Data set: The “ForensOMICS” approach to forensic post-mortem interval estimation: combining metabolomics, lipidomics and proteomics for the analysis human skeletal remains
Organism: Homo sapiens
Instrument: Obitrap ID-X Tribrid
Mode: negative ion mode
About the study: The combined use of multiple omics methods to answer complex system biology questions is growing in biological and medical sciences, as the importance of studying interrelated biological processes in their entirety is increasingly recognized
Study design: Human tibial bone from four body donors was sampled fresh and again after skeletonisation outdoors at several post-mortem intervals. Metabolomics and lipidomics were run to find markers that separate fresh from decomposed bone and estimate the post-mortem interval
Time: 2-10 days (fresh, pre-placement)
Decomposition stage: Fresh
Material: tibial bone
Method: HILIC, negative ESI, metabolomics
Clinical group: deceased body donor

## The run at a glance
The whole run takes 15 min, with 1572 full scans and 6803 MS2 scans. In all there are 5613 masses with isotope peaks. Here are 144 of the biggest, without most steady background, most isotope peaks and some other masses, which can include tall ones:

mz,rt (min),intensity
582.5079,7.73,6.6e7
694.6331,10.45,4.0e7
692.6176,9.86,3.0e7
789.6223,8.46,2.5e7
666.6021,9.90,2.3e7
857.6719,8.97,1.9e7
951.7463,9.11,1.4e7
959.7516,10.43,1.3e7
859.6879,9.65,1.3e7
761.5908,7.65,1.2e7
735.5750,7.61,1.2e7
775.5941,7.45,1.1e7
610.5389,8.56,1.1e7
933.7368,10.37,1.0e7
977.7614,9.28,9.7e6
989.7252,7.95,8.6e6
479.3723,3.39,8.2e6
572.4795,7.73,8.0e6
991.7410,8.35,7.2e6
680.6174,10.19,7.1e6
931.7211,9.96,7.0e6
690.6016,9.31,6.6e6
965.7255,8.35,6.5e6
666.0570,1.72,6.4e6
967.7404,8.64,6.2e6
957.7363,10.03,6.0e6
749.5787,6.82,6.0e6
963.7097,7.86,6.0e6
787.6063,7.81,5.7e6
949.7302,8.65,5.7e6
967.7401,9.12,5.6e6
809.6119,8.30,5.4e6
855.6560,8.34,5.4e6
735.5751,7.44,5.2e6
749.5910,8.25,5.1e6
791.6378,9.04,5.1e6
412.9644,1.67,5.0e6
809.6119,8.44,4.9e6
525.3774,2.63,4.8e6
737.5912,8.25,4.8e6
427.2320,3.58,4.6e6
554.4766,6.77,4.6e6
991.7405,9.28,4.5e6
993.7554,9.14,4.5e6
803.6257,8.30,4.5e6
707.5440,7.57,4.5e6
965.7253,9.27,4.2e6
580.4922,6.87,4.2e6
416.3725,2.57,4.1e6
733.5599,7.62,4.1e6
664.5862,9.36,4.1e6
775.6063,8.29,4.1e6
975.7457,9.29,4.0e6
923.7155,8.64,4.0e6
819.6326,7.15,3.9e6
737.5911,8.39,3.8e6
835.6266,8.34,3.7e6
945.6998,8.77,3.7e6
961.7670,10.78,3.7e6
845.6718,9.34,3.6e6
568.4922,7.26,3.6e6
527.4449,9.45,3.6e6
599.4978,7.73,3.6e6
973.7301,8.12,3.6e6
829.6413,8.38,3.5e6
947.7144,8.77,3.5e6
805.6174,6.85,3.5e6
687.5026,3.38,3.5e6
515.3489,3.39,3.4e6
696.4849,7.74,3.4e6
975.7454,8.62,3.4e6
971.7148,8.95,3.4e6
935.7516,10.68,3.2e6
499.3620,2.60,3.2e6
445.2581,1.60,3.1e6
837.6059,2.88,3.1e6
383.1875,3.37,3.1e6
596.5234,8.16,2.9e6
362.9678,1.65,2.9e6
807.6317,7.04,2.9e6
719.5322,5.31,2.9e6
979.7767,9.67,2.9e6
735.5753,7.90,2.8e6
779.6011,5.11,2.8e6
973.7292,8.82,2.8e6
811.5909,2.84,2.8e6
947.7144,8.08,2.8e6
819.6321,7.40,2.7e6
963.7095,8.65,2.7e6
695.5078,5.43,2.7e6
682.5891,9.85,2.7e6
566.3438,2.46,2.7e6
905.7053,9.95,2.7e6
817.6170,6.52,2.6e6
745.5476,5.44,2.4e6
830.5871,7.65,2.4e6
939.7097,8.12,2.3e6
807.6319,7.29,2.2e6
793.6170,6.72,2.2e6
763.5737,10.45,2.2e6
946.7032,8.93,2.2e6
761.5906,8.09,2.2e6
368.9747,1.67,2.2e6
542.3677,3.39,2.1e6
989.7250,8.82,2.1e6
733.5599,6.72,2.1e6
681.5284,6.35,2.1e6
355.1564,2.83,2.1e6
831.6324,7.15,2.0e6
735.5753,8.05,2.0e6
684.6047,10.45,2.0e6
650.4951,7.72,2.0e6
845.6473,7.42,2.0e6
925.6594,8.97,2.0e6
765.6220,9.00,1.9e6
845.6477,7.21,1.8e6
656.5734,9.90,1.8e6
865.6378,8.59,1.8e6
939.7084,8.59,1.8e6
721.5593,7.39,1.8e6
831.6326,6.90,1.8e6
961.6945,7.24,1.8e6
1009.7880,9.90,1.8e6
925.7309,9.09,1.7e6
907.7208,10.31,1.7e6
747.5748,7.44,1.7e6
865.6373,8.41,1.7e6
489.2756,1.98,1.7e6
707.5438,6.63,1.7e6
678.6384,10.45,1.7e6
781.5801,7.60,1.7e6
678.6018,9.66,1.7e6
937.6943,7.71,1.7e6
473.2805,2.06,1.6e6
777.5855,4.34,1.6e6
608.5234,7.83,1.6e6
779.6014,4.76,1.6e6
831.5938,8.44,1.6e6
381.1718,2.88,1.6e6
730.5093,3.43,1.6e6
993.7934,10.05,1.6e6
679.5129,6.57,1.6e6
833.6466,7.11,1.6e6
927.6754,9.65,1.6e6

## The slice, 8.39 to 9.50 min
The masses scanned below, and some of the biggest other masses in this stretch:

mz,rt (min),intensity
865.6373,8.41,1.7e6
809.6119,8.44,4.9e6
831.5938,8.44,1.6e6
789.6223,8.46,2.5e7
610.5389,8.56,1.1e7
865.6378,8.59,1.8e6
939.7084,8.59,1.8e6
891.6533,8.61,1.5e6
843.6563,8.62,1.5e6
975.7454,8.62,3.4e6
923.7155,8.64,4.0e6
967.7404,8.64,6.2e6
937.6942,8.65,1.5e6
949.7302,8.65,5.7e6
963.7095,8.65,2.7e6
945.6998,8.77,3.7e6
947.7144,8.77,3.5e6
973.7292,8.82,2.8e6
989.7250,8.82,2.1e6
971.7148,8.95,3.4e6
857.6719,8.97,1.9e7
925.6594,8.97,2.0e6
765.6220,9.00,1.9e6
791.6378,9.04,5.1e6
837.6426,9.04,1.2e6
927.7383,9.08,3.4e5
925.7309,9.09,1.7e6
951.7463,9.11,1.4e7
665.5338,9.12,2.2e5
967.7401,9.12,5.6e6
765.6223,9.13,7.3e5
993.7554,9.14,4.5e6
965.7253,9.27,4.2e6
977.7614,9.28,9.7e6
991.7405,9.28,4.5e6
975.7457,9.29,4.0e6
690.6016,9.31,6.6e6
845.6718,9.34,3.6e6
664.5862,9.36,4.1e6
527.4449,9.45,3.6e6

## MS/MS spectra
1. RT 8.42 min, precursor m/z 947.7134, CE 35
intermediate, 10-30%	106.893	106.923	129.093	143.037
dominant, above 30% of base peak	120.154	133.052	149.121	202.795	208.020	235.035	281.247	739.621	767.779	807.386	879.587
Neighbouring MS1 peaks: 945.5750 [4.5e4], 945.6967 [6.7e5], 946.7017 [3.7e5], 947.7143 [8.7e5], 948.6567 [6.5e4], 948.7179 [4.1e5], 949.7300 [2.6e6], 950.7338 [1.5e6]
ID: Tentative composition C56H99O11-. A better scan would help confirm this. Some main peaks are unassigned, so the spectrum may be mixed.

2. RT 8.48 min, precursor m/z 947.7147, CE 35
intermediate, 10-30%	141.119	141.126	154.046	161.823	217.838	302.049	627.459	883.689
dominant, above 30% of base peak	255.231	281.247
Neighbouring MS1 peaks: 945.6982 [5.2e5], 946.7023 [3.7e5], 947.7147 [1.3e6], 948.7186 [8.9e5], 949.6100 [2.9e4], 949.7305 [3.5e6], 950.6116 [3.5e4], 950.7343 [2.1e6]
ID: Likely formula C55H98O9 ([M+HCOO]-, ion C56H99O11-). A better scan would help confirm this. (p = 0.83).
Assigned peaks: 883.689 C51H95O11- loss of C5H4 | 627.459 C39H63O6- | 281.247 C18H33O2- | 255.231 C16H31O2-

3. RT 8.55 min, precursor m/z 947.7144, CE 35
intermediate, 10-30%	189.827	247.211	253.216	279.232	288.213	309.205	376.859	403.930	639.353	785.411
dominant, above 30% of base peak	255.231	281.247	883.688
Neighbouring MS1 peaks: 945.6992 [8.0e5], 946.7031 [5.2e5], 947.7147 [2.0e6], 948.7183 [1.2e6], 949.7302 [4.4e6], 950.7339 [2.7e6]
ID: Tentative composition C56H99O11-. (p = 0.64).
Assigned peaks: 883.688 C51H95O11- loss of C5H4 | 309.205 C18H29O4- | 281.247 C18H33O2- | 279.232 C18H31O2- | 255.231 C16H31O2- | 253.216 C16H29O2-

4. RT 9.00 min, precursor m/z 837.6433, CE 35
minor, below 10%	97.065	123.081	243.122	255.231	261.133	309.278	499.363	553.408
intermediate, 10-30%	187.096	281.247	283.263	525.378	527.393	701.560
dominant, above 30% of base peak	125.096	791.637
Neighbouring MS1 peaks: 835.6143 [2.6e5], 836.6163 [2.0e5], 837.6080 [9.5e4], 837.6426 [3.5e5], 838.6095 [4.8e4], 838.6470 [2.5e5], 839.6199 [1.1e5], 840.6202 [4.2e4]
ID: Composition C49H89O10-; not identified further. (p = 0.97).
Assigned peaks: 791.637 C48H87O8- loss of CH2O2 | 701.560 C40H77O9- loss of C9H12O | 553.408 C32H57O7- | 527.393 C30H55O7- | 525.378 C30H53O7- | 499.363 C28H51O7- | 309.278 C20H37O2- | 283.263 C18H35O2- | 281.247 C18H33O2- | 261.133 C12H21O6- | 255.231 C16H31O2- | 243.122 C12H19O5- | 187.096 C9H15O4- | 125.096 C8H13O-

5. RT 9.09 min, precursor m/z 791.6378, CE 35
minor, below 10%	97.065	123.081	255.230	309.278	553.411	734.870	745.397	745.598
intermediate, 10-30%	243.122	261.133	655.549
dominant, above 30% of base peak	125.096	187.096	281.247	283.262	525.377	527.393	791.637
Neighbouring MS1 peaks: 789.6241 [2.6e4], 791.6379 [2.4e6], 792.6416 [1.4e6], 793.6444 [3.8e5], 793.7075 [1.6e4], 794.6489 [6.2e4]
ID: Likely formula C48H88O8 ([M-H]-, ion C48H87O8-). (p = 0.98).
Assigned peaks: 791.637 C48H87O8- (precursor) | 745.598 C46H81O7- loss of C2H6O | 655.549 C39H75O7- loss of C9H12O | 527.393 C30H55O7- | 525.377 C30H53O7- | 283.262 C18H35O2- | 281.247 C18H33O2- | 261.133 C12H21O6- | 243.122 C12H19O5- | 187.096 C9H15O4- | 125.096 C8H13O- | 123.081 C8H11O- | 97.065 C6H9O-

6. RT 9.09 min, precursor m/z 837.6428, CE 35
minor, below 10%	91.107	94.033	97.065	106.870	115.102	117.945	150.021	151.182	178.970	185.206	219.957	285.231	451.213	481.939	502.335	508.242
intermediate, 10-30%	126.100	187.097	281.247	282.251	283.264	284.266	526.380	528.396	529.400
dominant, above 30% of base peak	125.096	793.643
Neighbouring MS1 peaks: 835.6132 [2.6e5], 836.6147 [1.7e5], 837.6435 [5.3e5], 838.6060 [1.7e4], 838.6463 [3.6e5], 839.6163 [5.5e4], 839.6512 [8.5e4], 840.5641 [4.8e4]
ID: Comes out with scan 5, and the two masses fit one molecule, C48H88O8, as [M-H]- there and [M+HCOO]- here. The ion is then C49H89O10-.

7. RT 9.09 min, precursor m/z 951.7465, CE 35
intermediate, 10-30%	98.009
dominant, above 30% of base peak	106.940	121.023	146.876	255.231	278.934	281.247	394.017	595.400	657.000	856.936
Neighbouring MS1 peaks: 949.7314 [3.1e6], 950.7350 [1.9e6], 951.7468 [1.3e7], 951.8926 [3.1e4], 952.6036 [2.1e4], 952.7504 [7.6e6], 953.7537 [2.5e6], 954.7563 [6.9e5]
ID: Tentative composition C56H101O11-. What was isolated is the M+2 isotope of that ion.

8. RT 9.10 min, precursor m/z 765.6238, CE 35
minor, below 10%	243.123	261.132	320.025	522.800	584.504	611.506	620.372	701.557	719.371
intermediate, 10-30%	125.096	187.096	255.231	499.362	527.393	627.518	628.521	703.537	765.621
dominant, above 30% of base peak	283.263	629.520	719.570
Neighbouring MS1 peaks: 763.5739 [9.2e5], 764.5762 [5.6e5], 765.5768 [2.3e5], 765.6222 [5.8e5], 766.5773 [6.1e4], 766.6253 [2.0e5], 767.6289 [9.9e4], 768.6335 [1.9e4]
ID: Tentative composition C46H85O8-.

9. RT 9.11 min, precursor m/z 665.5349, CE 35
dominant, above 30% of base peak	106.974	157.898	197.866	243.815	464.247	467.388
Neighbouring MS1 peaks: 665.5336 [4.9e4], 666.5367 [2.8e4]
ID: Composition C38H72F3O5-; not identified further. Another ion of the same compound would help confirm this. Some main peaks are unassigned, so the spectrum may be mixed.

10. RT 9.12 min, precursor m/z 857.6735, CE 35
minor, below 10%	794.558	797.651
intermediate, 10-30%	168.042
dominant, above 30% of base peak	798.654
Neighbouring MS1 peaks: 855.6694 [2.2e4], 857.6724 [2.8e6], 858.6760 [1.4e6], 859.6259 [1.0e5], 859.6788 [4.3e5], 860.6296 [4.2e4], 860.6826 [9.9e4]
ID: Probably SM 41:2;O2, C46H91N2O6P, as [M+CH3COO]-. (p = 0.72).
Assigned peaks: 168.042 C4H11NO4P-

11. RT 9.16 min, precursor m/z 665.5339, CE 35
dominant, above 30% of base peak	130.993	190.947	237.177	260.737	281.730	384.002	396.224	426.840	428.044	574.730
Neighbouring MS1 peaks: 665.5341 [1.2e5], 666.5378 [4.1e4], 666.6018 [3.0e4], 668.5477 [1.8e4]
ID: Composition C38H72F3O5-; not identified further. Another ion of the same compound would help confirm this. Some main peaks are unassigned, so the spectrum may be mixed.

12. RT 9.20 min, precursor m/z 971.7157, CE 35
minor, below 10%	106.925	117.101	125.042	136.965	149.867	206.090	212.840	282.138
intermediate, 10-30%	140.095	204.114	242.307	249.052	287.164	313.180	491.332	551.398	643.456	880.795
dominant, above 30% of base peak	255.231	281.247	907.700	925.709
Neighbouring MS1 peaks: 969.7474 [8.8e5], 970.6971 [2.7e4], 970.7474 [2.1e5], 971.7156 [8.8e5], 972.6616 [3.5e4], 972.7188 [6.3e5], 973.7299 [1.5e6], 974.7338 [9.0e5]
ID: Tentative composition C56H100NaO11-. Another ion of the same compound would help confirm this. (p = 0.87).
Assigned peaks: 925.709 C55H98NaO9- loss of CH2O2 | 907.700 C55H96NaO8- loss of CH2O2 + H2O | 551.398 C32H55O7- | 255.231 C16H31O2-

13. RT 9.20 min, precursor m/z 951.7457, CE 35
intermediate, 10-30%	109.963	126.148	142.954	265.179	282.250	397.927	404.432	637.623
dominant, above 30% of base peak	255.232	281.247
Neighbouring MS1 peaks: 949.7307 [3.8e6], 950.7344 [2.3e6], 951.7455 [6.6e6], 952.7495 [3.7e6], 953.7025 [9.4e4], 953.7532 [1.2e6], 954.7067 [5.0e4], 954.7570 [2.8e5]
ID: Tentative composition C56H101O11-.

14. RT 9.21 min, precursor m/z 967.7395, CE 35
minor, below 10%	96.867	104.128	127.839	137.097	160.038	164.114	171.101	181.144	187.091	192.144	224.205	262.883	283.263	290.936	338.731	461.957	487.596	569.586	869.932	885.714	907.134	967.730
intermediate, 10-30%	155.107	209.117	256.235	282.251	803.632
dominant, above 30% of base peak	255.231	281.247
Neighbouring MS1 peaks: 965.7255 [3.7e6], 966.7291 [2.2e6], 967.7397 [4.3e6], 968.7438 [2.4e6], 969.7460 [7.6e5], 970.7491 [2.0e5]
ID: Tentative composition C56H103O12-. Another ion of the same compound would help confirm this. (p = 0.55).
Assigned peaks: 885.714 C55H97O8- | 803.632 C49H87O8- loss of C7H16O4 | 569.586 C37H77O3- | 283.263 C18H35O2- | 281.247 C18H33O2- | 255.231 C16H31O2- | 209.117 C12H17O3- | 171.101 C9H15O3- | 155.107 C9H15O2- | 137.097 C9H13O-

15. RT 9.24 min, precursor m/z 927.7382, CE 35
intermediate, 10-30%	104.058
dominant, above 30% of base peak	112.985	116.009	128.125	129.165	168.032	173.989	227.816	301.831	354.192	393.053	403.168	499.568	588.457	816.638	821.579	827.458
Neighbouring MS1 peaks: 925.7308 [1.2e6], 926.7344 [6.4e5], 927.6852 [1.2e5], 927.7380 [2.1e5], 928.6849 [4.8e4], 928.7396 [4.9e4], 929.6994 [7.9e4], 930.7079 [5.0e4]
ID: Tentative composition C61H97O6-. What was isolated is the M+2 isotope of that ion.

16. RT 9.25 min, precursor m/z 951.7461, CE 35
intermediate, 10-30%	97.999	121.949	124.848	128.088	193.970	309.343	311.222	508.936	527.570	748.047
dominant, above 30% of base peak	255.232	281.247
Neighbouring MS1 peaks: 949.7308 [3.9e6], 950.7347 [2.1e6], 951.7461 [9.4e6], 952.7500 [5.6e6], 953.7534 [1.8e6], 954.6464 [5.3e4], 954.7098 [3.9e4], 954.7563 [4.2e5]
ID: Tentative composition C56H101O11-.

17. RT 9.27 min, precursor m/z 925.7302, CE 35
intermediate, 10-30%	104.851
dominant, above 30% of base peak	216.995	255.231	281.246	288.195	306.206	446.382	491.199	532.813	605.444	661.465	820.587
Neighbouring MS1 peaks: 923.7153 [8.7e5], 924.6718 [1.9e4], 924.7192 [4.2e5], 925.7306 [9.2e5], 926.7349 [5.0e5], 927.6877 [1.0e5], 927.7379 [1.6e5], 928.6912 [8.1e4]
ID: Tentative composition C61H97O6-. A better scan would help confirm this.

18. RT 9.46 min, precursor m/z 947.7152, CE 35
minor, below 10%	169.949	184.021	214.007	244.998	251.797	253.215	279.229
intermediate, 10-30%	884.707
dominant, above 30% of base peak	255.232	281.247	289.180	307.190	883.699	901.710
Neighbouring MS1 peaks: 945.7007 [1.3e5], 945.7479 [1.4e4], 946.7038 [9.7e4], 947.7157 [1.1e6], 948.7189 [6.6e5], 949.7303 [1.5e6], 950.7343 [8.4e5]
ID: Composition C56H99O11-; not identified further. (p = 0.91).
Assigned peaks: 901.710 C55H97O9- loss of CH2O2 | 883.699 C55H95O8- loss of CH2O2 + H2O | 307.190 C18H27O4- | 289.180 C18H25O3- | 281.247 C18H33O2- | 279.229 C18H31O2- | 255.232 C16H31O2- | 253.215 C16H29O2-

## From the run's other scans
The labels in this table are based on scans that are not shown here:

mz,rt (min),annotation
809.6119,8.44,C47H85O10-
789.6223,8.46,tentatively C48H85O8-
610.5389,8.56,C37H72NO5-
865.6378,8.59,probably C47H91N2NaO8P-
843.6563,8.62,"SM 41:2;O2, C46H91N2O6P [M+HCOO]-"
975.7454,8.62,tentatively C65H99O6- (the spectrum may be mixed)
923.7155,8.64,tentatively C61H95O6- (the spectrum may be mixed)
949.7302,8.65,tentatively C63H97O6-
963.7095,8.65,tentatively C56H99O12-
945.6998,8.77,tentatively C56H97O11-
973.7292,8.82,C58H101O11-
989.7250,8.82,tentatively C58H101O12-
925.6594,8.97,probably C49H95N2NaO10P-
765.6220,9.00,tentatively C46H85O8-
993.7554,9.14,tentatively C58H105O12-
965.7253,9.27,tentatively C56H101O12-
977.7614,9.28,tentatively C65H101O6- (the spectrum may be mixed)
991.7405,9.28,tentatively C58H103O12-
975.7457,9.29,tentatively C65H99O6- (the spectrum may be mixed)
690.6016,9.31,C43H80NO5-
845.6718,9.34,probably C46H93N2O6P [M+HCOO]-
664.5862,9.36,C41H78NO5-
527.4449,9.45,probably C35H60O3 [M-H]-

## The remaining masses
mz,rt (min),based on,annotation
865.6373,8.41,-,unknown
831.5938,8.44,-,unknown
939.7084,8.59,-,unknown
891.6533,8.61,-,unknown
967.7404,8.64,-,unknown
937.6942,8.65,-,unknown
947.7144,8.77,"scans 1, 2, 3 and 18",probably C55H98O9 [M+HCOO]-
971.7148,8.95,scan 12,tentatively C56H100NaO11-
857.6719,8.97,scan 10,"likely SM 41:2;O2, C46H91N2O6P [M+CH3COO]-"
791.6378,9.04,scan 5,probably C48H88O8 [M-H]-
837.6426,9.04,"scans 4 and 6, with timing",probably [M+HCOO]- of the molecule that gives 791.6378 (C48H88O8)
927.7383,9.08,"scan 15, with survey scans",probably an isotope peak of 925.7309
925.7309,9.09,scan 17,tentatively C61H97O6-
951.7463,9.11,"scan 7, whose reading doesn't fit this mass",unknown
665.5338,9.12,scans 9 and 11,probably C38H72F3O5- (the spectrum may be mixed)
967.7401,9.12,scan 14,tentatively C56H103O12-
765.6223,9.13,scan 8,tentatively C46H85O8-

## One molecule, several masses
- At 9.04 min, 2 masses probably come from one molecule, C48H88O8: 791.6378 [M-H]- and 837.6426 [M+HCOO]-.